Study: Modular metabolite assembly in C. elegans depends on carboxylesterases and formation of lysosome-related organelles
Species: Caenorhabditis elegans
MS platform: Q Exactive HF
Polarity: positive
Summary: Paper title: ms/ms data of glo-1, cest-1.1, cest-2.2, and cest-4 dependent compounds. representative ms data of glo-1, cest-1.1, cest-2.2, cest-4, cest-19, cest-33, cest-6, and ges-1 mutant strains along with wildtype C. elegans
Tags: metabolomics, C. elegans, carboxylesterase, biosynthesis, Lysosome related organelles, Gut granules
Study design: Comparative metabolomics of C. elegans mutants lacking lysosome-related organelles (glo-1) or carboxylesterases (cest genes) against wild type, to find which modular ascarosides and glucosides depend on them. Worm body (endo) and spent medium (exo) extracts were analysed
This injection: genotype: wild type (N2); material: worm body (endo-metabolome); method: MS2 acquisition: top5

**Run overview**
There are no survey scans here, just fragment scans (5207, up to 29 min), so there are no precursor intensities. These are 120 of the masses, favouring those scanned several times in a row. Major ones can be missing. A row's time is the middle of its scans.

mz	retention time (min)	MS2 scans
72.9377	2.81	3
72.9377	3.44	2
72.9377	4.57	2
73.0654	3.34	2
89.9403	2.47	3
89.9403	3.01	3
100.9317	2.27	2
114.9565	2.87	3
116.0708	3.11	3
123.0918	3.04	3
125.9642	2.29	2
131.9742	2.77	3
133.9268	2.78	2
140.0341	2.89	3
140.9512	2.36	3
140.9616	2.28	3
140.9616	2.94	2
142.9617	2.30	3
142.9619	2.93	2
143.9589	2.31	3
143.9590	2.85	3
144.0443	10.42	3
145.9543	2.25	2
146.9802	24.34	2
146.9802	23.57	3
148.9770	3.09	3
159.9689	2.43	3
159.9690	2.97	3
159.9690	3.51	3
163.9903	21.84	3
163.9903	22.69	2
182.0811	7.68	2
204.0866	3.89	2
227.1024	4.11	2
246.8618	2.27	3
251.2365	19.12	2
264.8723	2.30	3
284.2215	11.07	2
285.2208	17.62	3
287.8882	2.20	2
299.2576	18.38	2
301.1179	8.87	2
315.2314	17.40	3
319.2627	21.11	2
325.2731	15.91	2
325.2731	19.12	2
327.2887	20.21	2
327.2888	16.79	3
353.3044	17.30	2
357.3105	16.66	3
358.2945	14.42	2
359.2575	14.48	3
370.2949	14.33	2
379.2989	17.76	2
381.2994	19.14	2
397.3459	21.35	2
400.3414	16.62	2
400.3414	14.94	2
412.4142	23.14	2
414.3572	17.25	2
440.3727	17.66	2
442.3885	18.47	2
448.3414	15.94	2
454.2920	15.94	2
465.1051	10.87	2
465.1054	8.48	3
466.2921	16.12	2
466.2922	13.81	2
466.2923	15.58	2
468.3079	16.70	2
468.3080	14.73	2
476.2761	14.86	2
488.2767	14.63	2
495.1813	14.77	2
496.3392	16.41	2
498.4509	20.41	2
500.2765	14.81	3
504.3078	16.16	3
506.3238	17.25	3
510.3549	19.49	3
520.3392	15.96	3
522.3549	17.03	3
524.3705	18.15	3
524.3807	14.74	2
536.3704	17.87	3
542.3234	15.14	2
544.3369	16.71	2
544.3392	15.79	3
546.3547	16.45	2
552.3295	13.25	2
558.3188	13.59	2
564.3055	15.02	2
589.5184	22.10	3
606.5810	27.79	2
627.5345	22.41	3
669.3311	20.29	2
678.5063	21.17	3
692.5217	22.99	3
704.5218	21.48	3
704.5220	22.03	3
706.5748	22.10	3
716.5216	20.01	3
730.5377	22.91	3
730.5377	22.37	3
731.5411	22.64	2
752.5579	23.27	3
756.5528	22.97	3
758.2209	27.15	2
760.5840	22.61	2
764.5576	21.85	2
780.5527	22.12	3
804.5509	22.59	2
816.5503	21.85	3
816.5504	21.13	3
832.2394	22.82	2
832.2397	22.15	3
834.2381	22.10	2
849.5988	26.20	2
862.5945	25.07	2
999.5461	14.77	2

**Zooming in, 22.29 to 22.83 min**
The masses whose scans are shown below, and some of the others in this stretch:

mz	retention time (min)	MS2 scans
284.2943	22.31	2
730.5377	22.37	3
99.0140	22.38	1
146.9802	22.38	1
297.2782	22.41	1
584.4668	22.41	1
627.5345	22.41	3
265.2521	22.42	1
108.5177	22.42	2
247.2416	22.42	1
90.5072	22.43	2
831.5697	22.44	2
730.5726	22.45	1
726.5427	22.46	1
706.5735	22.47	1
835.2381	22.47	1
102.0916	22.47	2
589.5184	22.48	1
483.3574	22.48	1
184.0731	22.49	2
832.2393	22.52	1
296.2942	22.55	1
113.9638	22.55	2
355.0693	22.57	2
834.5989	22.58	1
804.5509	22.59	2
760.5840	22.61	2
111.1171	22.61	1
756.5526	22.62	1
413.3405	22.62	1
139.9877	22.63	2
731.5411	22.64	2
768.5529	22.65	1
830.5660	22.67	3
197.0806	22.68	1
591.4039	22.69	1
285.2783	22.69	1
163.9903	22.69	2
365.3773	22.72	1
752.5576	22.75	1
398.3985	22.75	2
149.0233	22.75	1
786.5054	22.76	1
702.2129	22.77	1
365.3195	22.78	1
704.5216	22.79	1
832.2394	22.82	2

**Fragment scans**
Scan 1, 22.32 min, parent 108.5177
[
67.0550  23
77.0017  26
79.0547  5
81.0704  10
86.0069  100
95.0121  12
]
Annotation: Unknown.

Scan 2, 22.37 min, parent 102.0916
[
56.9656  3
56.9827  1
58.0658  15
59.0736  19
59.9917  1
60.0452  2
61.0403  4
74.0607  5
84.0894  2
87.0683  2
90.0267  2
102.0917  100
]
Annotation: Composition C5H12NO+; not identified further. (p = 0.97)

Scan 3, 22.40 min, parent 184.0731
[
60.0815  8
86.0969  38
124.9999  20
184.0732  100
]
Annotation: Assigned product ions: 124.9999 C2H6O4P+, 86.0969 C5H12N+. Composition C5H15NO4P+; not identified further. Possibly formed in the source. (p = 1.00)

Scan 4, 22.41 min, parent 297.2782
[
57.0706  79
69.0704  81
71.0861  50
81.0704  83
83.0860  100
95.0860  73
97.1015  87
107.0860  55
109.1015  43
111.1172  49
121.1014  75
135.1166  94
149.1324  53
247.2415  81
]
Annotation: Fragment formulas: 135.1166 C10H15+, 97.1015 C7H13+, 83.0860 C6H11+, 81.0704 C6H9+. A weak lead: FA 18:1 methyl ester, C19H36O2, [M+H]+. (p = 0.65)

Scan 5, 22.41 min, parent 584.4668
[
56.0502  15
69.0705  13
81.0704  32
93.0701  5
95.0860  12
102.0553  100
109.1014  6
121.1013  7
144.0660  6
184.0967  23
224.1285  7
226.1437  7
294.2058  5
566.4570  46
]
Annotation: Tentative composition C37H62NO4+. (p = 0.81)

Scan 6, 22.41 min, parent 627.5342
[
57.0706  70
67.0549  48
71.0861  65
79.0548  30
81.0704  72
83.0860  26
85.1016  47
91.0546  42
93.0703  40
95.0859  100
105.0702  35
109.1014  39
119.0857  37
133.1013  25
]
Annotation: Fragments: 95.0859 C7H11+, 81.0704 C6H9+, 71.0861 C5H11+, 57.0706 C4H9+. Tentative composition C41H71O4+. (p = 0.51)

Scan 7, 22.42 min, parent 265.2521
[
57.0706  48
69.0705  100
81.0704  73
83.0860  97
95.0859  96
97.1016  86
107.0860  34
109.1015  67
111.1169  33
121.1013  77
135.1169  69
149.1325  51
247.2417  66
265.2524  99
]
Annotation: Composition C18H33O+; not identified further. (p = 1.00) Likely class: Fatty Acyls.

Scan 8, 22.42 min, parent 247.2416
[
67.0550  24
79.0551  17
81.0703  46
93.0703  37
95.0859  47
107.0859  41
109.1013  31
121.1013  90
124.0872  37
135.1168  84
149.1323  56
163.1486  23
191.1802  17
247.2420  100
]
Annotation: Composition C18H31+; not identified further. (p = 1.00)

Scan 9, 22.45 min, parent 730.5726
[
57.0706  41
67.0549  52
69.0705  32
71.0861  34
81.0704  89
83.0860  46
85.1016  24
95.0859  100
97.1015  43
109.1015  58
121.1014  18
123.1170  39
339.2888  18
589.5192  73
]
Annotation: Probably PE O-36:2, C41H80NO7P, as [M+H]+. (p = 0.77)

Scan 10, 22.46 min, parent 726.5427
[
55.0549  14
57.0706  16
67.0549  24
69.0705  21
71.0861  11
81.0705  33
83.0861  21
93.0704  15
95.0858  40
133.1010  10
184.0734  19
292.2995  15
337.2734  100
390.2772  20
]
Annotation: Composition C41H77NO7P+; not identified further. (p = 1.00)

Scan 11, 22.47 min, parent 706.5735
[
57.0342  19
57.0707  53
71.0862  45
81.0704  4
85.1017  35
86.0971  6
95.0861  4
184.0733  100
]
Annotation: Level 3: PC O-31:0 | C39H80NO7P | [M+H]+.

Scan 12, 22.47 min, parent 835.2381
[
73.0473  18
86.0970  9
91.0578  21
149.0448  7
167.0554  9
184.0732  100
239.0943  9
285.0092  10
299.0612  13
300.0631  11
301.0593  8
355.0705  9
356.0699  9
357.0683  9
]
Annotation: Fragments with one fitting formula: 149.0448 C5H9O5+, 86.0970 C5H12N+.

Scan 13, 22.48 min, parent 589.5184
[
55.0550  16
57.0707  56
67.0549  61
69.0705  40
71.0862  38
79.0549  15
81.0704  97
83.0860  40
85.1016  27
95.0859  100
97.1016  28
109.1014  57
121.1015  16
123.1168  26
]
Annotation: Fragment formulas: 109.1014 C8H13+, 95.0859 C7H11+, 81.0704 C6H9+, 67.0549 C5H7+. Composition C38H69O4+; not identified further. (p = 0.99) Likely class: Glycerolipids.

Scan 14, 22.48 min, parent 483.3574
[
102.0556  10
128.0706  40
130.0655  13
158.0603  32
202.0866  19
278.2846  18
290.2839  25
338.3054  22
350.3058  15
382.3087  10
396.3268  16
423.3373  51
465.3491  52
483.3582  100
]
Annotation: Level 4: C30H46N2O3 | [M+H]+.

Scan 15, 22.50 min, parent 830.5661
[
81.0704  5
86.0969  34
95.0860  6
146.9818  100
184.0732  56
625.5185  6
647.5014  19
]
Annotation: Fragments: 146.9818 C2H5NaO4P+, 95.0860 C7H11+, 86.0969 C5H12N+. Likely formula C46H82NO8P ([M+Na]+, ion C46H82NNaO8P+). (p = 0.91)

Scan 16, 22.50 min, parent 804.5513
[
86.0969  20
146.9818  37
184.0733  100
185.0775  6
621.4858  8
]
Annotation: Tentative composition C44H80NNaO8P+. (p = 0.88)

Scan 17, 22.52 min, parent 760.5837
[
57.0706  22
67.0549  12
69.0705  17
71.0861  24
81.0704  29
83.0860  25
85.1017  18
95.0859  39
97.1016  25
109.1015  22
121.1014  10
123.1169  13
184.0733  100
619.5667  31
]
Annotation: Assigned ions: 619.5667 C40H75O4+, 184.0733 C5H15NO4P+, 95.0859 C7H11+. The ion is best explained as C42H83NO8P+.

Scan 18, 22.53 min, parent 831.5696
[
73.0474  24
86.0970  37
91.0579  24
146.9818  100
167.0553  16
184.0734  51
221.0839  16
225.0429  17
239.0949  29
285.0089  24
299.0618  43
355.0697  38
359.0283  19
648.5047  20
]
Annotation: Reads as siloxane background ion. (p = 0.95)

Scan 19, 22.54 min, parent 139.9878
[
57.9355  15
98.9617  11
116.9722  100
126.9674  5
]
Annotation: Reads as inorganic or metal-containing ion. (p = 0.80)

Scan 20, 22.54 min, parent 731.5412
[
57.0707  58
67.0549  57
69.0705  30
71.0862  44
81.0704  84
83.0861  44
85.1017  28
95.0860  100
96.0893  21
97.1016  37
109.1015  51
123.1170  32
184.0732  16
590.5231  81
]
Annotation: Composition C40H77NO8P+; not identified further. (p = 0.93) Likely class: Glycerophospholipids. What was isolated is the M+1 isotope of that ion.

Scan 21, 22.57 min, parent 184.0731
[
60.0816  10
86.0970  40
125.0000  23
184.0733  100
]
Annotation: Peaks explained: 125.0000 C2H6O4P+, 86.0970 C5H12N+, 60.0816 C3H10N+. Composition C5H15NO4P+; not identified further. Possibly formed in the source. (p = 1.00)

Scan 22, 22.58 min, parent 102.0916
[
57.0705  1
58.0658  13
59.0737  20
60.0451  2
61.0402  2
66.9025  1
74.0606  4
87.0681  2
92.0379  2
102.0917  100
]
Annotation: Composition C5H12NO+; not identified further. (p = 0.97) Likely class: Organonitrogen compounds.

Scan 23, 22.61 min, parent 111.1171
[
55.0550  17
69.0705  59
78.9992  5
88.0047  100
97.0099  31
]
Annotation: Neutral losses: C3H6 to 69.0705, C4H8 to 55.0550. Composition C8H15+; not identified further. Much of the strong signal is not assigned to this ion.

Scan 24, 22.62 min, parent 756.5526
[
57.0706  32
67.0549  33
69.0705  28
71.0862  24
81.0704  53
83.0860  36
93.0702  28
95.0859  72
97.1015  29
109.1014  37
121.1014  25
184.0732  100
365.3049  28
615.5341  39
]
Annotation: Composition C42H79NO8P+; not identified further. (p = 0.94) Likely class: Glycerophospholipids.

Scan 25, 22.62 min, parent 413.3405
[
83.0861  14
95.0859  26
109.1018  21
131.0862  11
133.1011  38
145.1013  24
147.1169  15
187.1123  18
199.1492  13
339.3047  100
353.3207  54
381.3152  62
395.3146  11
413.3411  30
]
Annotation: Neutral losses: CH4O to 381.3152, C2H4O2 to 353.3207. Assigned ions: 353.3207 C26H41+, 339.3047 C25H39+. Tentative composition C28H45O2+. (p = 0.84).
Ranked candidates for C28H44O2 [M+H]+: 0.46 1alpha-hydroxyvitamin D2, C=C1C(=CC=C2CCCC3(C)C2CCC3C(C)C=CC(C)C(C)C)CC(O)CC1O; 0.17 25-hydroxyvitamin D2, C=C1CCC(O)CC1=CC=C1CCCC2(C)C1CCC2C(C)C=CC(C)C(C)(C)O; 0.37 not listed

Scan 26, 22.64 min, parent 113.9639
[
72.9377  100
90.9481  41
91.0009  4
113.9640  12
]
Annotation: Probably not a sample metabolite as such: iron adduct ion, FeC2H4NO+. (p = 0.97)

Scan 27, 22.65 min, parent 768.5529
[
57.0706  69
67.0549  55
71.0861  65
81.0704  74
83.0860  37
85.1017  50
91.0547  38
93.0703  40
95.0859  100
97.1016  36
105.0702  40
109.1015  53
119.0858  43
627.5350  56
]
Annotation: Assigned product ions: 95.0859 C7H11+, 81.0704 C6H9+, 57.0706 C4H9+. Composition C43H79NO8P+; not identified further. (p = 0.97)

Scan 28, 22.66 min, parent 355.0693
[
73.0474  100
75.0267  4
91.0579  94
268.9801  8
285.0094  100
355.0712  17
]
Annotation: Reads as siloxane background ion. (p = 0.95)

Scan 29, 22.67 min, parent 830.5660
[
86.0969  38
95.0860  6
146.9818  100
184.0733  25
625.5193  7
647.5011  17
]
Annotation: Assigned ions: 146.9818 C2H5NaO4P+, 86.0969 C5H12N+. Probably PC 38:5, C46H82NO8P, as [M+Na]+. (p = 0.79)

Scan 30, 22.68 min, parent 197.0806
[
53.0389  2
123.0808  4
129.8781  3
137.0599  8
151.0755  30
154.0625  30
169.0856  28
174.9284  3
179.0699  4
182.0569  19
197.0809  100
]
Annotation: Likely formula C10H12O4 ([M+H]+, ion C10H13O4+). (p = 0.96).
Ranked candidates for C10H12O4 [M+H]+: 0.07 2,6-dimethoxy-3,5-dimethylcyclohexa-2,5-diene-1,4-dione, COC1=C(C)C(=O)C(C)=C(OC)C1=O; 0.05 Aurantiogliocladin, COC1=C(OC)C(=O)C(C)=C(C)C1=O; 0.04 4,5-dimethoxy-3,6-dimethylcyclohexa-3,5-diene-1,2-dione, COC1=C(C)C(=O)C(=O)C(C)=C1OC; 0.84 not listed

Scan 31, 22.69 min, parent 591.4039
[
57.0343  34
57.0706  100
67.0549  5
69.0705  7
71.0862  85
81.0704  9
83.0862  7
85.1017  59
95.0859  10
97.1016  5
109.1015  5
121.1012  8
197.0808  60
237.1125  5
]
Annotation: Fragments with one fitting formula: 121.1012 C9H13+, 95.0859 C7H11+, 85.1017 C6H13+, 81.0704 C6H9+, 71.0862 C5H11+.

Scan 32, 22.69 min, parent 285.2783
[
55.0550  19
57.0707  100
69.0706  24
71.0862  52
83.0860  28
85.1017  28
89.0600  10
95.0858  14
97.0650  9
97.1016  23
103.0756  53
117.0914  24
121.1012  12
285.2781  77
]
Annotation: Fragments: 103.0756 C5H11O2+, 71.0862 C5H11+, 57.0707 C4H9+. Tentatively stearic acid, CCCCCCCCCCCCCCCCCC(=O)O or a related isomer (C18H36O2, [M+H]+). (p = 0.51)

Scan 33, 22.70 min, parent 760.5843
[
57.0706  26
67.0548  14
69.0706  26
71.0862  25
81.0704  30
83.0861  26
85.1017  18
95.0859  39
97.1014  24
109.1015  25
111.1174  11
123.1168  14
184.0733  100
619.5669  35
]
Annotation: Level 4: C42H83NO8P+.

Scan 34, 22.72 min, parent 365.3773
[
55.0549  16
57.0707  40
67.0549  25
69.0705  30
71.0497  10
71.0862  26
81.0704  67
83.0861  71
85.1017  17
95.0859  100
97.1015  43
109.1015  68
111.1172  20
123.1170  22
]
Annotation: Tentative composition C25H49O+. (p = 0.83).
Ranked candidates for C25H48O [M+H]+: 0.12 pentacos-10-enal, CCCCCCCCCCCCCCC=CCCCCCCCCC=O; 0.04 pentacos-16-en-2-one, CCCCCCCCC=CCCCCCCCCCCCCCC(C)=O; 0.84 not listed

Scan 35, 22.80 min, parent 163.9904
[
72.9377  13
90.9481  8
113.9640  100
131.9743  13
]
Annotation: Reads as inorganic or metal-containing ion. (p = 0.80)

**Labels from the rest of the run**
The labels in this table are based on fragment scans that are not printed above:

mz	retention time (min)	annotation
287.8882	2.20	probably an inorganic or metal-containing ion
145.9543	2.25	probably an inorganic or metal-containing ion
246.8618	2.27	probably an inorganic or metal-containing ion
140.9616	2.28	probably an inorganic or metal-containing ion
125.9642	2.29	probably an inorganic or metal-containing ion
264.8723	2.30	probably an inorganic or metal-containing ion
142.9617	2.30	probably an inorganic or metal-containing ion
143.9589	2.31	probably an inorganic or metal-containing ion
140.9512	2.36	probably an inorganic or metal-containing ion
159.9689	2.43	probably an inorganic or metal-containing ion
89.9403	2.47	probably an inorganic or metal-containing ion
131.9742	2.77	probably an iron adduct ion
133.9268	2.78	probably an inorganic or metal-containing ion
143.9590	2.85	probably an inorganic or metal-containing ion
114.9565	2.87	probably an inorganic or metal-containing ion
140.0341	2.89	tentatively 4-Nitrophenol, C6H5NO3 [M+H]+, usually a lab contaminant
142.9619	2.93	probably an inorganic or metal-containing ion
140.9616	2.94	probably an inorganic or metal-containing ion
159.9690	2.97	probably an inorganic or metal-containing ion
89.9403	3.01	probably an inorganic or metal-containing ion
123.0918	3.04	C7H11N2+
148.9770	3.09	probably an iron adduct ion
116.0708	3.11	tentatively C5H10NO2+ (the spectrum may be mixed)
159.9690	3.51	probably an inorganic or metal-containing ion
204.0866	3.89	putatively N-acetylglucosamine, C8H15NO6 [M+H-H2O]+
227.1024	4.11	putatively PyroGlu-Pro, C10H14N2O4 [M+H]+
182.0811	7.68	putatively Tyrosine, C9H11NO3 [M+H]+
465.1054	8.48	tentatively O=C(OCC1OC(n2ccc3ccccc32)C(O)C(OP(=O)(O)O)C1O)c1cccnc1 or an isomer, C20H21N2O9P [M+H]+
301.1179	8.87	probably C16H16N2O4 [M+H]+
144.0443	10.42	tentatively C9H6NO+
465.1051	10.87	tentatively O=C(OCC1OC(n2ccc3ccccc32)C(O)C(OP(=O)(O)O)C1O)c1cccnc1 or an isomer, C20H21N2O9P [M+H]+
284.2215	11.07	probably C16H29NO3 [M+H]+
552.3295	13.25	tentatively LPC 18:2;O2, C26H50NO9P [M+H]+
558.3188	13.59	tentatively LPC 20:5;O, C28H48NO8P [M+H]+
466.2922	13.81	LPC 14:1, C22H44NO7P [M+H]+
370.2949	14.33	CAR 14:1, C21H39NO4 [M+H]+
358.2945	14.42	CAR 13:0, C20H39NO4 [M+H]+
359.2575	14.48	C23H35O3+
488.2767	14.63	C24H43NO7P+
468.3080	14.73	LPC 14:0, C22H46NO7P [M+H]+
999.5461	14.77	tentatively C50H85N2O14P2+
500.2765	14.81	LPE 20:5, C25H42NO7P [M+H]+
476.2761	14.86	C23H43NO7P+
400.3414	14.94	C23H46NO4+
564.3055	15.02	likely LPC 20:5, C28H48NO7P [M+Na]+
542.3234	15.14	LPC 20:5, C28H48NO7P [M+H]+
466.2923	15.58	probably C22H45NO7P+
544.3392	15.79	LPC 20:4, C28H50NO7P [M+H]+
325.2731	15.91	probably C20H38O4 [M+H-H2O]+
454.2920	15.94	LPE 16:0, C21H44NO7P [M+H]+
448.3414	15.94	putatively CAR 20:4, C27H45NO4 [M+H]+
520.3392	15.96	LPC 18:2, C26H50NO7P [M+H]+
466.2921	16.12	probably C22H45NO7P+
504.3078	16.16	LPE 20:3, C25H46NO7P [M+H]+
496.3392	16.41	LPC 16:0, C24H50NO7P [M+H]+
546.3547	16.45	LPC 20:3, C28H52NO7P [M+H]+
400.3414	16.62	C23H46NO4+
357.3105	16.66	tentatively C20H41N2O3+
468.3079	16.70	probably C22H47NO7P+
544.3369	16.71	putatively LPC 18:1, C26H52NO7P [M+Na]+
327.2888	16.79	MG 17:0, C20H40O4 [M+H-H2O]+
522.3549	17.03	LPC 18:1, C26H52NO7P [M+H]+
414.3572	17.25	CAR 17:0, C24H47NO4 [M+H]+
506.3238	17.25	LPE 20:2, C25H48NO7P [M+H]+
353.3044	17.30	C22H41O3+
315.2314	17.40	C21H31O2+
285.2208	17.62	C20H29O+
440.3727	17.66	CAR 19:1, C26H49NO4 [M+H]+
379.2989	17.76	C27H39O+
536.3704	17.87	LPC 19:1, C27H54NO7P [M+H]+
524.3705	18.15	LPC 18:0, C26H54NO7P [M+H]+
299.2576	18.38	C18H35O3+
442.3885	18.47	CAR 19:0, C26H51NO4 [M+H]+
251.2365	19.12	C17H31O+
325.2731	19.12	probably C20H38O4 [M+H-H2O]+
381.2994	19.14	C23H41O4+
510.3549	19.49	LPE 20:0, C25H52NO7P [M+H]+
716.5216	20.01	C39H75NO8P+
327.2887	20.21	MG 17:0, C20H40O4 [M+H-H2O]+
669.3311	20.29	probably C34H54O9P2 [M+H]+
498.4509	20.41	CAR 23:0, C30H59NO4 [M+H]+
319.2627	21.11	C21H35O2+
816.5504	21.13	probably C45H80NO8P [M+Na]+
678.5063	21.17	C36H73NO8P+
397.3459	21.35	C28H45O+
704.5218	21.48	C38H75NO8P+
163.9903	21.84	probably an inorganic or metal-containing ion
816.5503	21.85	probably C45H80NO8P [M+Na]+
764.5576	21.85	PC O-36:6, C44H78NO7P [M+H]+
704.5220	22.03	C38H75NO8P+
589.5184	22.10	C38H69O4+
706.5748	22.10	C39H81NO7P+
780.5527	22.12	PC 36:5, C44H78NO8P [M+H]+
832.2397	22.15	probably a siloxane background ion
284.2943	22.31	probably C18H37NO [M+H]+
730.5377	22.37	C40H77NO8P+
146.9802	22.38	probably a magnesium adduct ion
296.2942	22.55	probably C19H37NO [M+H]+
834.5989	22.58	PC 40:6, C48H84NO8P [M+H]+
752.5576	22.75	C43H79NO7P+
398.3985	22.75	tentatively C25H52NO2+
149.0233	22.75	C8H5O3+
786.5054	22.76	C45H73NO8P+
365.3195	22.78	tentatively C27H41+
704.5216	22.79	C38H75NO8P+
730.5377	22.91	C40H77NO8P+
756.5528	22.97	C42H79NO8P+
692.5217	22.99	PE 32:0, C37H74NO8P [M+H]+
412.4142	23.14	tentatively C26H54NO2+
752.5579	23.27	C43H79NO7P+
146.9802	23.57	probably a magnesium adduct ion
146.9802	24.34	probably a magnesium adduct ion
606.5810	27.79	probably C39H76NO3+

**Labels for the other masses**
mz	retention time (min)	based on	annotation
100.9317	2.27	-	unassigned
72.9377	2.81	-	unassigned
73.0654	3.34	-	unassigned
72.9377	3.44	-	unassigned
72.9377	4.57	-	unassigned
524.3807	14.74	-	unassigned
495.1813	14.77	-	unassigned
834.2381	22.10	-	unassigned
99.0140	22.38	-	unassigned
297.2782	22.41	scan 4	tentatively FA 18:1 methyl ester, C19H36O2 [M+H]+
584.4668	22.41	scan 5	tentatively C37H62NO4+
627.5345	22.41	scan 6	tentatively C41H71O4+
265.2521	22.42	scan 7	C18H33O+
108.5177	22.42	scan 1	unassigned
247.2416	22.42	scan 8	C18H31+
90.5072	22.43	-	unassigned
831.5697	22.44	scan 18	probably a siloxane background ion
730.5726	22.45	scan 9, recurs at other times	likely PE O-36:2, C41H80NO7P [M+H]+ (perhaps background, or a peak's tail)
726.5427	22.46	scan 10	C41H77NO7P+
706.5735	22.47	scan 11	PC O-31:0, C39H80NO7P [M+H]+
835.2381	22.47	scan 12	unassigned
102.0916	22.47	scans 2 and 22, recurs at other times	C5H12NO+ (perhaps background, or a peak's tail)
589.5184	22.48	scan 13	C38H69O4+
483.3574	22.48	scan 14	probably C30H46N2O3 [M+H]+
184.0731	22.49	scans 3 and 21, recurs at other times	C5H15NO4P+ (perhaps background, or a peak's tail)
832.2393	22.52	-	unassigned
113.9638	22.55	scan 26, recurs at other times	probably an iron adduct ion (perhaps background, or a peak's tail)
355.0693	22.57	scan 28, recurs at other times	probably a siloxane background ion (perhaps background, or a peak's tail)
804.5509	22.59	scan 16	tentatively C44H80NNaO8P+
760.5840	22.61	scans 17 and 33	C42H83NO8P+
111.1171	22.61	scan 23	probably C8H15+ (the spectrum may be mixed)
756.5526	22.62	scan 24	C42H79NO8P+
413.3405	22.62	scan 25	tentatively C28H45O2+
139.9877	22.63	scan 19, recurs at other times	probably an inorganic or metal-containing ion (perhaps background, or a peak's tail)
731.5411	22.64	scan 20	perhaps an isotope peak of C40H77NO8P+
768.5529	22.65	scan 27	C43H79NO8P+
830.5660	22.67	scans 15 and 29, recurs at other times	likely PC 38:5, C46H82NO8P [M+Na]+ (perhaps background, or a peak's tail)
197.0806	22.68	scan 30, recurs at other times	probably C10H12O4 [M+H]+ (perhaps background, or a peak's tail)
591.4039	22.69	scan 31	unassigned
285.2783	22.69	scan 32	tentatively stearic acid or an isomer, C18H36O2 [M+H]+
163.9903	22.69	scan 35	probably an inorganic or metal-containing ion
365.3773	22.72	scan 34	tentatively C25H49O+
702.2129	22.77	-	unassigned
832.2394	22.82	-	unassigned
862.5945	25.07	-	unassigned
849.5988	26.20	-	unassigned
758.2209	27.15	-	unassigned